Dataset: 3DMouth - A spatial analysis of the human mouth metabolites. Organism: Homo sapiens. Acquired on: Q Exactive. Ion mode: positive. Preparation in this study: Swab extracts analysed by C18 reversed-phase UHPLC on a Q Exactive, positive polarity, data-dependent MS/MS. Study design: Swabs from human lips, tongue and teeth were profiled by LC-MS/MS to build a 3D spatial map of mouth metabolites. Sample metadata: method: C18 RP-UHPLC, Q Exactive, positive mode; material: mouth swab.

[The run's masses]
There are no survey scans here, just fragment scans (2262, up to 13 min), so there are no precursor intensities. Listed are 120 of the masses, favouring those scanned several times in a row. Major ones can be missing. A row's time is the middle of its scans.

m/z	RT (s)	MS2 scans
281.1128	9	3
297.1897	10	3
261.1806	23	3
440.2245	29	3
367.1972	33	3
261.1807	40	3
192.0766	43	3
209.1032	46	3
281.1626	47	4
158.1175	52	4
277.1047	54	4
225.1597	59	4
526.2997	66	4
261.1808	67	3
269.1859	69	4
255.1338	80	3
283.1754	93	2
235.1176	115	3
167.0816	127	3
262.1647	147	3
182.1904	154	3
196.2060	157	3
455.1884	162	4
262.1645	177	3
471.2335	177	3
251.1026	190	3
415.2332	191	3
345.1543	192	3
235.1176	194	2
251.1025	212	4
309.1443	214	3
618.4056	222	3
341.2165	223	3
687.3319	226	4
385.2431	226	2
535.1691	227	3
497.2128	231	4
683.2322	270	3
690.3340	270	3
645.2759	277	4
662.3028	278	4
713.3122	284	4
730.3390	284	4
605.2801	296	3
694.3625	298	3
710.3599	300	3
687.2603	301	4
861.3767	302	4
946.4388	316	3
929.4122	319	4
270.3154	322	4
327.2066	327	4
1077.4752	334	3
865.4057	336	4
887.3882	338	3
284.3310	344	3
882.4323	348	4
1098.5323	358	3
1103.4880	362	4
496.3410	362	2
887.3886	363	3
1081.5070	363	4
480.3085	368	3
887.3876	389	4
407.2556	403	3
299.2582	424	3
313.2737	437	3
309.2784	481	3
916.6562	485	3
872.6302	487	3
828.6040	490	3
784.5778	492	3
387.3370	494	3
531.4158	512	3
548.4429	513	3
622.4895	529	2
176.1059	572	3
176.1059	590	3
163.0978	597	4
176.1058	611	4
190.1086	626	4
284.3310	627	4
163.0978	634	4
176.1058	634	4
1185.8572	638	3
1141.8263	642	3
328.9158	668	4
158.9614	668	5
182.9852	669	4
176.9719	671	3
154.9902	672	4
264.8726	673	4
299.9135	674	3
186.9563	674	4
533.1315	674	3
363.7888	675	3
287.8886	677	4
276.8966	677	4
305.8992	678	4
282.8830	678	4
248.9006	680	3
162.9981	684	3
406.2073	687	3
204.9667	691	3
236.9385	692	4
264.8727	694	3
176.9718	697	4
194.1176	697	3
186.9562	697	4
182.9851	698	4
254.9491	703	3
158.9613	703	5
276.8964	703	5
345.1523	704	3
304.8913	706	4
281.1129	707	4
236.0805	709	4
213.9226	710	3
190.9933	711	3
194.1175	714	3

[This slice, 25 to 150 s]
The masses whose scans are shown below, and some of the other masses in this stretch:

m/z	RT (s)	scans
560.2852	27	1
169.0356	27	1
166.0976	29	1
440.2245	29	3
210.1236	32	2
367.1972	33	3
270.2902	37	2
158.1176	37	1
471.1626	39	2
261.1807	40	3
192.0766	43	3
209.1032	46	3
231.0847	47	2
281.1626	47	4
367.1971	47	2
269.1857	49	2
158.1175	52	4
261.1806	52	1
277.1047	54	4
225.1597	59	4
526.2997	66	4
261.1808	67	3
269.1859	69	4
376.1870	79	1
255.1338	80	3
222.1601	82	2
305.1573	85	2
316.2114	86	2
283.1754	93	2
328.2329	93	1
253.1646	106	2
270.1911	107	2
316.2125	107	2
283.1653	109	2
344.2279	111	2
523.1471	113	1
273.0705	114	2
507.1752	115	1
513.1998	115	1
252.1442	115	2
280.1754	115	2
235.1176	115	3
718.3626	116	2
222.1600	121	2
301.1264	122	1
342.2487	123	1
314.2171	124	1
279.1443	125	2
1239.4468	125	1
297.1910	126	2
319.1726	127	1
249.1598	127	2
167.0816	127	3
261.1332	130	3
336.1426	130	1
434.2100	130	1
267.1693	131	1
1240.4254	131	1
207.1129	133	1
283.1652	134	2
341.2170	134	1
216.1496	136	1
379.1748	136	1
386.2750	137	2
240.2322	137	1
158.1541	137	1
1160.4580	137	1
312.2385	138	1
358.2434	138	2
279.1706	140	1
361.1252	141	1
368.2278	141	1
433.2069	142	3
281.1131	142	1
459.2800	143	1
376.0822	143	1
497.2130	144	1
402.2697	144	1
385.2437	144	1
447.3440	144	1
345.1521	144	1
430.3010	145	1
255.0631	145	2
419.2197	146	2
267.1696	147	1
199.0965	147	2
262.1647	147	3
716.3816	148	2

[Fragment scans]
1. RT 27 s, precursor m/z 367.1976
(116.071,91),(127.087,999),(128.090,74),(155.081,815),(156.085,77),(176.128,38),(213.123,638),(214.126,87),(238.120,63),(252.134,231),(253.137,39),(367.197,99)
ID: Likely NCC(=O)N1CCCC1C(=O)N1CCCC1C(=O)N1CCCC1C(=O)O or a close isomer (C17H26N4O5, [M+H]+). Class: Polypeptides.
Peaks: 116.071: C5H10NO2+; 127.087: C6H11N2O+; 213.123: C10H17N2O3+ (C7H10N2O2 lost); 238.120: C11H16N3O3+ (C6H11NO2 lost); 252.134: C12H18N3O3+ (C5H9NO2 lost); 367.197: C17H27N4O5+ (precursor)

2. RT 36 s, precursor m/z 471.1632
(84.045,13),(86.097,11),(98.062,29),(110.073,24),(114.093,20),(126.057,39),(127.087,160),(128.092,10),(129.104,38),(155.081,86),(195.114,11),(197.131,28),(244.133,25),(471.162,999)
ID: Low-mass fragments fit 114.093 C6H12NO+, 86.097 C5H12N+, 84.045 C4H6NO+. No confident formula. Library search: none.

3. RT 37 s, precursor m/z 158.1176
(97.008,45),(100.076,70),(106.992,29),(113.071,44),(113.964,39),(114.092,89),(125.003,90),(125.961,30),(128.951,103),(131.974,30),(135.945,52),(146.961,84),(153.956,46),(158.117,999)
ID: The ion is C8H16NO2+. A better scan would help confirm this.

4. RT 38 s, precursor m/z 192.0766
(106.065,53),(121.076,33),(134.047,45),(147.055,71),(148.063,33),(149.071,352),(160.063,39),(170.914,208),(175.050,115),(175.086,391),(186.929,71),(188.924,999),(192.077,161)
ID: Ion formula probably C9H10N3O2+. Some main peaks are unassigned, so the spectrum may be mixed.

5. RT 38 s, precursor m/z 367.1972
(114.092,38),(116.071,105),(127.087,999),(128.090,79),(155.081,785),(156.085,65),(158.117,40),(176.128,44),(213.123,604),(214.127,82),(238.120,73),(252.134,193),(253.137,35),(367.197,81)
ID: Likely NCC(=O)N1CCCC1C(=O)N1CCCC1C(=O)N1CCCC1C(=O)O or a close isomer (C17H26N4O5, [M+H]+).
Peaks: 116.071: C5H10NO2+; 127.087: C6H11N2O+; 176.128: C8H18NO3+ (C9H9N3O2 lost); 213.123: C10H17N2O3+ (C7H10N2O2 lost); 252.134: C12H18N3O3+ (C5H9NO2 lost); 367.197: C17H27N4O5+ (precursor)

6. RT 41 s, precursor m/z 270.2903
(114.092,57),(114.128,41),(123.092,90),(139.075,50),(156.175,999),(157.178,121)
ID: Ion formula probably C16H36N3+.
Peaks: 114.128: C7H16N+ (C9H20N2 lost); 156.175: C10H22N+ (C6H14N2 lost)

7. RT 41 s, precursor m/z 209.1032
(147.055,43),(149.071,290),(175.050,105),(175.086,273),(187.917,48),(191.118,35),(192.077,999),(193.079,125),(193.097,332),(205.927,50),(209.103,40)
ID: Ion C9H13N4O2+, likely [M+H]+ of C9H12N4O2; structure open.
Ranked candidates for C9H12N4O2 [M+H]+: 0.41 [3-(carbamoylamino)-4-methylphenyl]urea, Cc1ccc(NC(N)=O)cc1NC(N)=O; 0.03 [3-(carbamoylamino)-2-methylphenyl]urea, Cc1c(NC(N)=O)cccc1NC(N)=O; 0.56 not listed
Peaks: 147.055: C8H7N2O+ (CH6N2O lost); 149.071: C8H9N2O+ (CH4N2O lost); 192.077: C9H10N3O2+ (NH3 lost); 209.103: C9H13N4O2+ (precursor)

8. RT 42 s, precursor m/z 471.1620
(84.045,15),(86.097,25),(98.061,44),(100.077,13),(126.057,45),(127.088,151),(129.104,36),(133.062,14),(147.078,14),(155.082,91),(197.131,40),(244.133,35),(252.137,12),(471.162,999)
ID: Low-mass fragments fit 100.077 C5H10NO+, 86.097 C5H12N+, 84.045 C4H6NO+. Commonly read as 86.097 (leucine or isoleucine immonium), though other structures fit. No confident formula. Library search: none.

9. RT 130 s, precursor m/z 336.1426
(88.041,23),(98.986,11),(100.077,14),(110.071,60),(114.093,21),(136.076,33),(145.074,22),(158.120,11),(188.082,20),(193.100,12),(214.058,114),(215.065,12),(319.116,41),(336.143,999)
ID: Ion formula probably C16H19N5NaO2+.
Peaks: 110.071: C5H8N3+; 136.076: C8H10NO+; 145.074: C7H10N2Na+ (C9H9N3O2 lost); 188.082: C10H10N3O+ (C6H9N2NaO lost); 214.058: C9H9N3NaO2+ (C7H10N2 lost); 319.116: C16H16N4NaO2+ (NH3 lost); 336.143: C16H19N5NaO2+ (precursor)

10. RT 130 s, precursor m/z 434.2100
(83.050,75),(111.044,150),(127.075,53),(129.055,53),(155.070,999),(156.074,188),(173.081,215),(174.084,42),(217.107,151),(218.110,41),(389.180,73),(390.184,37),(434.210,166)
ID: Ion C20H33O10+, likely [M+H]+ of C20H32O10; structure open. The selected precursor is its M+1 isotope peak.

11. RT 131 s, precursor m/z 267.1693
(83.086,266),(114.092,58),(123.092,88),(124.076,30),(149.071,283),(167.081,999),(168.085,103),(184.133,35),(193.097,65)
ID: Ion formula probably C14H23N2O3+.
Peaks: 83.086: C6H11+ (C8H12N2O3 lost); 114.092: C6H12NO+ (C8H11NO2 lost); 123.092: C7H11N2+ (C7H12O3 lost); 149.071: C8H9N2O+ (C6H14O2 lost); 167.081: C8H11N2O2+ (C6H12O lost); 193.097: C10H13N2O2+ (C4H10O lost)

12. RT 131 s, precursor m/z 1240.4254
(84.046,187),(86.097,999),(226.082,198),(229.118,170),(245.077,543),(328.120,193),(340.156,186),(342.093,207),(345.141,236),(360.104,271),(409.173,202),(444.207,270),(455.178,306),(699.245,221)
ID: Low-mass fragments fit 86.097 C5H12N+. Commonly read as 86.097 (leucine or isoleucine immonium), though other structures fit. No confident formula. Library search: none.

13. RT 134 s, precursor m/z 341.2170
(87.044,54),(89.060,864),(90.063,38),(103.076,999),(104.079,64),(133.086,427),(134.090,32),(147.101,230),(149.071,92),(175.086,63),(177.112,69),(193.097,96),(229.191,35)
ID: [M+H]+ of C15H32O8; a weak lead is COCCOCCOCCOCCOCCOCCOCCO or something close to it.
Ranked candidates for C15H32O8 [M+H]+: 0.40 COCCOCCOCCOCCOCCOCCOCCO; 0.60 not listed
Peaks: 87.044: C4H7O2+; 89.060: C4H9O2+; 103.076: C5H11O2+; 133.086: C6H13O3+; 147.101: C7H15O3+ (C8H18O5 lost); 177.112: C8H17O4+ (C7H16O4 lost)

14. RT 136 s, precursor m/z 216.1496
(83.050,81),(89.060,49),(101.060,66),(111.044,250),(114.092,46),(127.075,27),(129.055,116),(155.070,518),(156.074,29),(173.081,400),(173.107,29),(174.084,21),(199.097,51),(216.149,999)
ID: No confident formula. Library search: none.

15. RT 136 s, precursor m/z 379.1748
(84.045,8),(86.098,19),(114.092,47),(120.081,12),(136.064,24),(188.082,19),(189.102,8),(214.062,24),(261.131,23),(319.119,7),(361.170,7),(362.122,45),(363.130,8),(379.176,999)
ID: Elutes with scan 13, and the two masses fit one molecule, C15H32O8, as [M+H]+ there and [M+K]+ here. Without that clue: Ion formula probably C19H24N4NaO3+.
Peaks: 84.045: C4H6NO+; 114.092: C6H12NO+; 120.081: C8H10N+; 136.064: C7H8N2O+•; 188.082: C10H10N3O+ (C9H14NNaO2 lost); 189.102: C11H13N2O+ (C8H11N2NaO2 lost); 379.176: C19H24N4NaO3+ (precursor)

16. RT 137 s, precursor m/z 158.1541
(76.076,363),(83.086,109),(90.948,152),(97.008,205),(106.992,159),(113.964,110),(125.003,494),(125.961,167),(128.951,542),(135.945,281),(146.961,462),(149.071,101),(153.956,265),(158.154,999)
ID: Ion C9H20NO+, likely [M+H]+ of C9H19NO; structure open. Some main peaks are unassigned, so the spectrum may be mixed.

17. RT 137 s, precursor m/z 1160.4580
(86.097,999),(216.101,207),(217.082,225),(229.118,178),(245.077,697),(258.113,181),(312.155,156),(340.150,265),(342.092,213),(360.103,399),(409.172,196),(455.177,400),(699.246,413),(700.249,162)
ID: Low-mass fragments fit 86.097 C5H12N+. Commonly read as 86.097 (leucine or isoleucine immonium), though other structures fit. No confident formula. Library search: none.

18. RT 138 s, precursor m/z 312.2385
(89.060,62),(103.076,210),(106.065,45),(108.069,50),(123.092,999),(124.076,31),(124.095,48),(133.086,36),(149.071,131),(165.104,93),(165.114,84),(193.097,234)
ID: Low-mass fragments fit 123.092 C7H11N2+, 89.060 C4H9O2+. No confident formula. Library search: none.

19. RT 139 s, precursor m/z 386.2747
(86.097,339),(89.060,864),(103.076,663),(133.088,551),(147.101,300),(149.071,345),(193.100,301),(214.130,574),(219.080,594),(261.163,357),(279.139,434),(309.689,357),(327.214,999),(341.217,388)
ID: The ion is C17H40NO8+. A better scan would help confirm this.

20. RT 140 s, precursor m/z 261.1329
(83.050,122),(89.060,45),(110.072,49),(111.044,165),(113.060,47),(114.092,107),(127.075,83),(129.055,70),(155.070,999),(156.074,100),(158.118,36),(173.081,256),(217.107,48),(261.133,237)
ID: Reads as magnesium adduct ion (MgC12H19N3O2+).

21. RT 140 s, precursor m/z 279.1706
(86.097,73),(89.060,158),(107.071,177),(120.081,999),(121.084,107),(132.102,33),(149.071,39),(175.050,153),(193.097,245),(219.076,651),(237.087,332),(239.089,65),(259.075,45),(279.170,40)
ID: Ion C15H23N2O3+, likely [M+H]+ of C15H22N2O3; structure open. Class: Carboxylic acids and derivatives.
Ranked candidates for C15H22N2O3 [M+H]+: 0.11 H-Phe-Leu-OH, CC(C)CC(NC(=O)C(N)Cc1ccccc1)C(=O)O; 0.04 Phenylalanylisoleucine, CCC(C)C(NC(=O)C(N)Cc1ccccc1)C(=O)O; 0.85 not listed
Peaks: 86.097: C5H12N+ (C10H11NO3 lost); 107.071: C4H11O3+ (C11H12N2 lost); 120.081: C8H10N+ (C7H13NO3 lost); 193.097: C10H13N2O2+ (C5H10O lost); 279.170: C15H23N2O3+ (precursor)

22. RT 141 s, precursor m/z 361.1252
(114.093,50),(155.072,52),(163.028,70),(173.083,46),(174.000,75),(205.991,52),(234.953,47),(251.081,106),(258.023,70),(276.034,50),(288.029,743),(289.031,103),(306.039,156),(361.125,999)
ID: Ion formula probably C14H26KO8+. This ion alone may not settle the call.

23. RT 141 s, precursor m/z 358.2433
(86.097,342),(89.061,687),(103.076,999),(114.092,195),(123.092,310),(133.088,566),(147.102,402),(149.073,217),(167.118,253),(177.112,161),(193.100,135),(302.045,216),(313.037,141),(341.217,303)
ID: Elutes with scan 13, and together they fit one molecule, C15H32O8, as [M+H]+ there and [M+NH4]+ here. So this ion is probably C15H36NO8+.

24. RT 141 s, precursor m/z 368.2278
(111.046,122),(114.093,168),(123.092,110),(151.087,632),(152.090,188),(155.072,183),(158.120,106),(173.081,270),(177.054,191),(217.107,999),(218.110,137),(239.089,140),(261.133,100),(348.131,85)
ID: Low-mass fragments fit 123.092 C7H11N2+. No confident formula. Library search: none.

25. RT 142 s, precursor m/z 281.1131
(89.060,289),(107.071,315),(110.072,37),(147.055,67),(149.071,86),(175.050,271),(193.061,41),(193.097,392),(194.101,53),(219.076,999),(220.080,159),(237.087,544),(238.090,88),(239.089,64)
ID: Tentative formulas, best first: C13H17N2O5+ 0.53. Top candidate: [M+H]+ of C13H16N2O5. Under C13H17N2O5+: assigned product ions: 237.087 C11H13N2O4+, 219.076 C11H11N2O3+, 193.097 C10H13N2O2+, 193.061 C9H9N2O3+, 175.050 C9H7N2O2+, 149.071 C8H9N2O+, 147.055 C8H7N2O+, 107.071 C4H11O3+, 89.060 C4H9O2+. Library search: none.

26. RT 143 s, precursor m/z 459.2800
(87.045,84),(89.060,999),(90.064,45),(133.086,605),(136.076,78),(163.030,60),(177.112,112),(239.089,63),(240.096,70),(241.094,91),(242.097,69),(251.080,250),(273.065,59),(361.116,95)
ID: [M+H]+ of C20H42O11, probably decaethylene glycol, OCCOCCOCCOCCOCCOCCOCCOCCOCCOCCO. A better scan would help confirm this.
Ranked candidates for C20H42O11 [M+H]+: 0.79 decaethylene glycol, OCCOCCOCCOCCOCCOCCOCCOCCOCCOCCO; 0.21 not listed
Peaks: 87.045: C4H7O2+; 89.060: C4H9O2+ (*CCOCCO); 133.086: C6H13O3+ (*CCOCCOCCO); 177.112: C8H17O4+ (*CCOCCOCCOCCO)

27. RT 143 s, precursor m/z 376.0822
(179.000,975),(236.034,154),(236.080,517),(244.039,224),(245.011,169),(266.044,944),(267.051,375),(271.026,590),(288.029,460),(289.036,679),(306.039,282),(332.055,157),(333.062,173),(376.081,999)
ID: Neutral losses: C5H8O4 to 244.039. Tentative formulas, best first: C13H18N3O8S+ 0.10. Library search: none.

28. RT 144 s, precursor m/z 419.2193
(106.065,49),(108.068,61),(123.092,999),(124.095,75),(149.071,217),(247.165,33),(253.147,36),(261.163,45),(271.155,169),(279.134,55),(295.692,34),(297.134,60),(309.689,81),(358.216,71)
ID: [M+H]+ of C23H26N6O2; a weak lead is Cc1ccc(NC(=O)NC(C)c2ccccn2)cc1NC(=O)NC(C)c1ccccn1 or something close to it.
Peaks: 106.065: C7H8N+; 123.092: C7H11N2+; 149.071: C8H9N2O+; 271.155: C15H19N4O+ (C8H8N2O lost); 297.134: C16H17N4O2+ (C7H10N2 lost)

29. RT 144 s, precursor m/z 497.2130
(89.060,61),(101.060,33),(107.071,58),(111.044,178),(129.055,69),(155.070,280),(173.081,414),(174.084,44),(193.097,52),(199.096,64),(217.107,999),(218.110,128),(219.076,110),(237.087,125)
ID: Reads as magnesium adduct ion (MgC17H37N4O9S+). A better scan would help confirm this.

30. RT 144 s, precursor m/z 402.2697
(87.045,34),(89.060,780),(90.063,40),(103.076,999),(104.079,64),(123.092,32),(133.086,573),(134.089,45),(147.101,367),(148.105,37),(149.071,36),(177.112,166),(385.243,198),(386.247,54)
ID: [M+NH4]+ of C17H36O9, probably COCCOCCOCCOCCOCCOCCOCCOCCO. Class: Organooxygen compounds.
Ranked candidates for C17H36O9 [M+NH4]+: 0.77 COCCOCCOCCOCCOCCOCCOCCOCCO; 0.23 not listed
Peaks: 89.060: C4H9O2+; 103.076: C5H11O2+ (*CCOCCOC); 133.086: C6H13O3+; 147.101: C7H15O3+ (*CCOCCOCCOC); 177.112: C8H17O4+; 385.243: C17H37O9+ (NH3 lost)

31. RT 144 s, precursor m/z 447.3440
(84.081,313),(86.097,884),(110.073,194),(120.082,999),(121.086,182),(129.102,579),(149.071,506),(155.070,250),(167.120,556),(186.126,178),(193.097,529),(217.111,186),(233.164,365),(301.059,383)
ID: Low-mass fragments fit 86.097 C5H12N+, 84.081 C5H10N+. Commonly read as 86.097 (leucine or isoleucine immonium), 84.081 (lysine or pipecolate immonium), though other structures fit. No confident formula. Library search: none.

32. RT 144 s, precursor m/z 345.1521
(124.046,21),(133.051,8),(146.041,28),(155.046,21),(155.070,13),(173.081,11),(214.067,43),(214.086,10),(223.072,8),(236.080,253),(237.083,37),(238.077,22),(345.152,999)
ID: Ion formula probably C14H26NaO8+. A better scan would help confirm this.

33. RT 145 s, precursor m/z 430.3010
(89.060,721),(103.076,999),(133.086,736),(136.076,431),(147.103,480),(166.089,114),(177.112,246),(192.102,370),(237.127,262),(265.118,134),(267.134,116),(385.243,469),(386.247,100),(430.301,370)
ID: Neutral losses: C2H7N to 385.243. Low-mass fragments fit 89.060 C4H9O2+. Commonly read as 89.060 (polyethylene glycol unit), though other structures fit. No confident formula. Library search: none.

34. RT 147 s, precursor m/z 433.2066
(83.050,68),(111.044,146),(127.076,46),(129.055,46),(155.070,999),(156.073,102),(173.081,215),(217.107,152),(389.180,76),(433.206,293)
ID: [M+H]+ of C20H32O10; best candidate, uncertain: 1,4,7,14,17,20-hexaoxacyclohexacosane-8,13,21,26-tetrone, O=C1CCCCC(=O)OCCOCCOC(=O)CCCCC(=O)OCCOCCO1. Class: Carboxylic acids and derivatives.
Ranked candidates for C20H32O10 [M+H]+: 0.67 1,4,7,14,17,20-hexaoxacyclohexacosane-8,13,21,26-tetrone, O=C1CCCCC(=O)OCCOCCOC(=O)CCCCC(=O)OCCOCCO1; 0.33 not listed
Peaks: 83.050: C5H7O+; 111.044: C6H7O2+; 127.076: C7H11O2+; 129.055: C6H9O3+; 217.107: C10H17O5+; 389.180: C18H29O9+ (C2H4O lost); 433.206: C20H33O10+ (precursor)

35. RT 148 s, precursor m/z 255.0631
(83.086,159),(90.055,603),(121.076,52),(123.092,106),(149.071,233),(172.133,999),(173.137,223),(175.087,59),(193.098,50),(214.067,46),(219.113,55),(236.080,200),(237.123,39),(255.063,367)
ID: The ion is C10H16KO5+. This ion alone may not settle the call. Some main peaks are unassigned, so the spectrum may be mixed.

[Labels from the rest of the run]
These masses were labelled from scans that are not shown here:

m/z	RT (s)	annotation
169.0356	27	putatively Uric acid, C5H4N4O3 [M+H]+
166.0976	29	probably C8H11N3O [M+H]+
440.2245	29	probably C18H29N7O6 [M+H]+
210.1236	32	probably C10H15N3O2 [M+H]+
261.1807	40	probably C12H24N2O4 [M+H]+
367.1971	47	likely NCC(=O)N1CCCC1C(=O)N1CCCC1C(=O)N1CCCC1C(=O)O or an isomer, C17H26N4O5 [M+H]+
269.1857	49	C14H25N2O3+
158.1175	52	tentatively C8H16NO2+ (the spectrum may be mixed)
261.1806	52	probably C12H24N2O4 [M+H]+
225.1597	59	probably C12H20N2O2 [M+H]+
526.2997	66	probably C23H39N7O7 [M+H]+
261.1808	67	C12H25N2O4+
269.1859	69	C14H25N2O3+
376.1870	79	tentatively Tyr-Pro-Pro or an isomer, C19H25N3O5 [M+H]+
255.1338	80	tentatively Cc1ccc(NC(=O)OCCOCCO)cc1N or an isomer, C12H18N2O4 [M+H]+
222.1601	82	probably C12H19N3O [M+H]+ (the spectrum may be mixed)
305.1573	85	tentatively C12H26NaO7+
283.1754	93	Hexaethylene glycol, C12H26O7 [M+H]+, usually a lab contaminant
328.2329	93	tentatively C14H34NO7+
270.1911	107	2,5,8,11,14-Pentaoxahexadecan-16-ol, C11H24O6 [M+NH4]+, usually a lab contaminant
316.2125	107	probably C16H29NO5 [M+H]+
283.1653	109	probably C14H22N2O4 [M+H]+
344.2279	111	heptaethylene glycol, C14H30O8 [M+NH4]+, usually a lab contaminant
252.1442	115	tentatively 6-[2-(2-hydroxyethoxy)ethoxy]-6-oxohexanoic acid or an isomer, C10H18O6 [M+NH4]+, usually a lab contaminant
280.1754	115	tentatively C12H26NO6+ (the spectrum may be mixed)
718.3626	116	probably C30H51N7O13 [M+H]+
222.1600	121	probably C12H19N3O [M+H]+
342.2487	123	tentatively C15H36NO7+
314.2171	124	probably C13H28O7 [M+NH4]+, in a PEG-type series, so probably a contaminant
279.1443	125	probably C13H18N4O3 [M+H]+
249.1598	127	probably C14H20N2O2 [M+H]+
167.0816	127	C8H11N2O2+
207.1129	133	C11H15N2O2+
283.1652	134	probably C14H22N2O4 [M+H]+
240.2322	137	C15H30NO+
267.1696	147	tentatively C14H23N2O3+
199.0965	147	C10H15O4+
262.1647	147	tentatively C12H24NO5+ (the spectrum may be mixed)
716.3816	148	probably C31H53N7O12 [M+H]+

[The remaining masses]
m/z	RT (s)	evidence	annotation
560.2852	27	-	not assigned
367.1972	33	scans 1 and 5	likely NCC(=O)N1CCCC1C(=O)N1CCCC1C(=O)N1CCCC1C(=O)O or an isomer, C17H26N4O5 [M+H]+
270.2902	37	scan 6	tentatively C16H36N3+
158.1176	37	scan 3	probably C8H16NO2+
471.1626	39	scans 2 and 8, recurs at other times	not assigned (perhaps background, or a peak's tail)
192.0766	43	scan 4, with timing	probably [M+H-NH3]+ of the molecule that gives 209.1032 (C9H12N4O2)
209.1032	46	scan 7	probably C9H12N4O2 [M+H]+
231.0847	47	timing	probably [M+Na]+ of the molecule that gives 209.1032 (C9H12N4O2)
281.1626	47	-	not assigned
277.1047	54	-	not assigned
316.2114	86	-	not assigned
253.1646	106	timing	probably [M+H]+ of the molecule that gives 270.1911 (2,5,8,11,14-Pentaoxahexadecan-16-ol), usually a lab contaminant
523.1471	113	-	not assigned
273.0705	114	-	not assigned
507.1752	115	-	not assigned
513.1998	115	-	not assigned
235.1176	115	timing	probably [M+H]+ of the molecule that gives 252.1442 (C10H18O6), usually a lab contaminant
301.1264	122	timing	probably [M+Na]+ of the molecule that gives 279.1443 (C13H18N4O3)
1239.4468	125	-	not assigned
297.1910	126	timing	probably [M+H]+ of the molecule that gives 314.2171 (C13H28O7), in a PEG-type series, so probably a contaminant
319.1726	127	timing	probably [M+Na]+ of the molecule that gives 314.2171 (C13H28O7), in a PEG-type series, so probably a contaminant
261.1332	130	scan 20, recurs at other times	probably a magnesium adduct ion (perhaps background, or a peak's tail)
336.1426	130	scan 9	tentatively C16H19N5NaO2+
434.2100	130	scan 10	perhaps an isotope peak of C20H33O10+
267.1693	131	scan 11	tentatively C14H23N2O3+
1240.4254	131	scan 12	not assigned
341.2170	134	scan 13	tentatively COCCOCCOCCOCCOCCOCCOCCO or an isomer, C15H32O8 [M+H]+, usually a lab contaminant
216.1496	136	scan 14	not assigned
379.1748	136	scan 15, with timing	tentatively C19H24N4NaO3+, though it may just be [M+K]+ of the molecule that gives 341.2170 (tentatively COCCOCCOCCOCCOCCOCCOCCO or an isomer), usually a lab contaminant
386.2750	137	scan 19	probably C17H40NO8+
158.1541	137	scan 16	probably C9H19NO [M+H]+ (the spectrum may be mixed)
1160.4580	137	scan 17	not assigned
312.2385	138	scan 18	not assigned
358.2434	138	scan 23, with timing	probably [M+NH4]+ of the molecule that gives 341.2170 (tentatively COCCOCCOCCOCCOCCOCCOCCO or an isomer), usually a lab contaminant
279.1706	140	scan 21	probably C15H22N2O3 [M+H]+
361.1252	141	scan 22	tentatively C14H26KO8+
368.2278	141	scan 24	not assigned
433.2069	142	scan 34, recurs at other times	tentatively 1,4,7,14,17,20-hexaoxacyclohexacosane-8,13,21,26-tetrone, C20H32O10 [M+H]+, usually a lab contaminant (perhaps background, or a peak's tail)
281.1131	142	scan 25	not assigned
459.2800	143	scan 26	likely decaethylene glycol, C20H42O11 [M+H]+, usually a lab contaminant
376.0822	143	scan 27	not assigned
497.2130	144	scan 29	probably a magnesium adduct ion
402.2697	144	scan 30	likely COCCOCCOCCOCCOCCOCCOCCOCCO, C17H36O9 [M+NH4]+, usually a lab contaminant
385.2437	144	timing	probably [M+H]+ of the molecule that gives 402.2697 (likely COCCOCCOCCOCCOCCOCCOCCOCCO), usually a lab contaminant
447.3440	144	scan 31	not assigned
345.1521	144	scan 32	tentatively C14H26NaO8+
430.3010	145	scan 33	not assigned
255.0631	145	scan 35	probably C10H16KO5+ (the spectrum may be mixed)
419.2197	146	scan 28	tentatively Cc1ccc(NC(=O)NC(C)c2ccccn2)cc1NC(=O)NC(C)c1ccccn1 or an isomer, C23H26N6O2 [M+H]+

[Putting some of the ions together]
- At 46 s, 3 masses probably come from one molecule, C9H12N4O2: 209.1032 [M+H]+, 231.0847 [M+Na]+ and 192.0766 [M+H-NH3]+.
- At 107 s, 2 masses probably come from one molecule, 2,5,8,11,14-Pentaoxahexadecan-16-ol (C11H24O6), usually a lab contaminant: 270.1911 [M+NH4]+ and 253.1646 [M+H]+.
- At 115 s, 2 masses probably come from one molecule, tentatively 6-[2-(2-hydroxyethoxy)ethoxy]-6-oxohexanoic acid or an isomer (C10H18O6), usually a lab contaminant: 252.1442 [M+NH4]+ and 235.1176 [M+H]+.
- At 124 s, 3 masses probably come from one molecule, C13H28O7, in a PEG-type series, so probably a contaminant: 314.2171 [M+NH4]+, 297.1910 [M+H]+ and 319.1726 [M+Na]+.
- At 125 s, 2 masses probably come from one molecule, C13H18N4O3: 279.1443 [M+H]+ and 301.1264 [M+Na]+.
- At 134 s, 2 masses probably come from one molecule, tentatively COCCOCCOCCOCCOCCOCCOCCO or an isomer (C15H32O8), usually a lab contaminant: 341.2170 [M+H]+ and 358.2434 [M+NH4]+.
- At 144 s, 2 masses probably come from one molecule, likely COCCOCCOCCOCCOCCOCCOCCOCCO (C17H36O9), usually a lab contaminant: 402.2697 [M+NH4]+ and 385.2437 [M+H]+.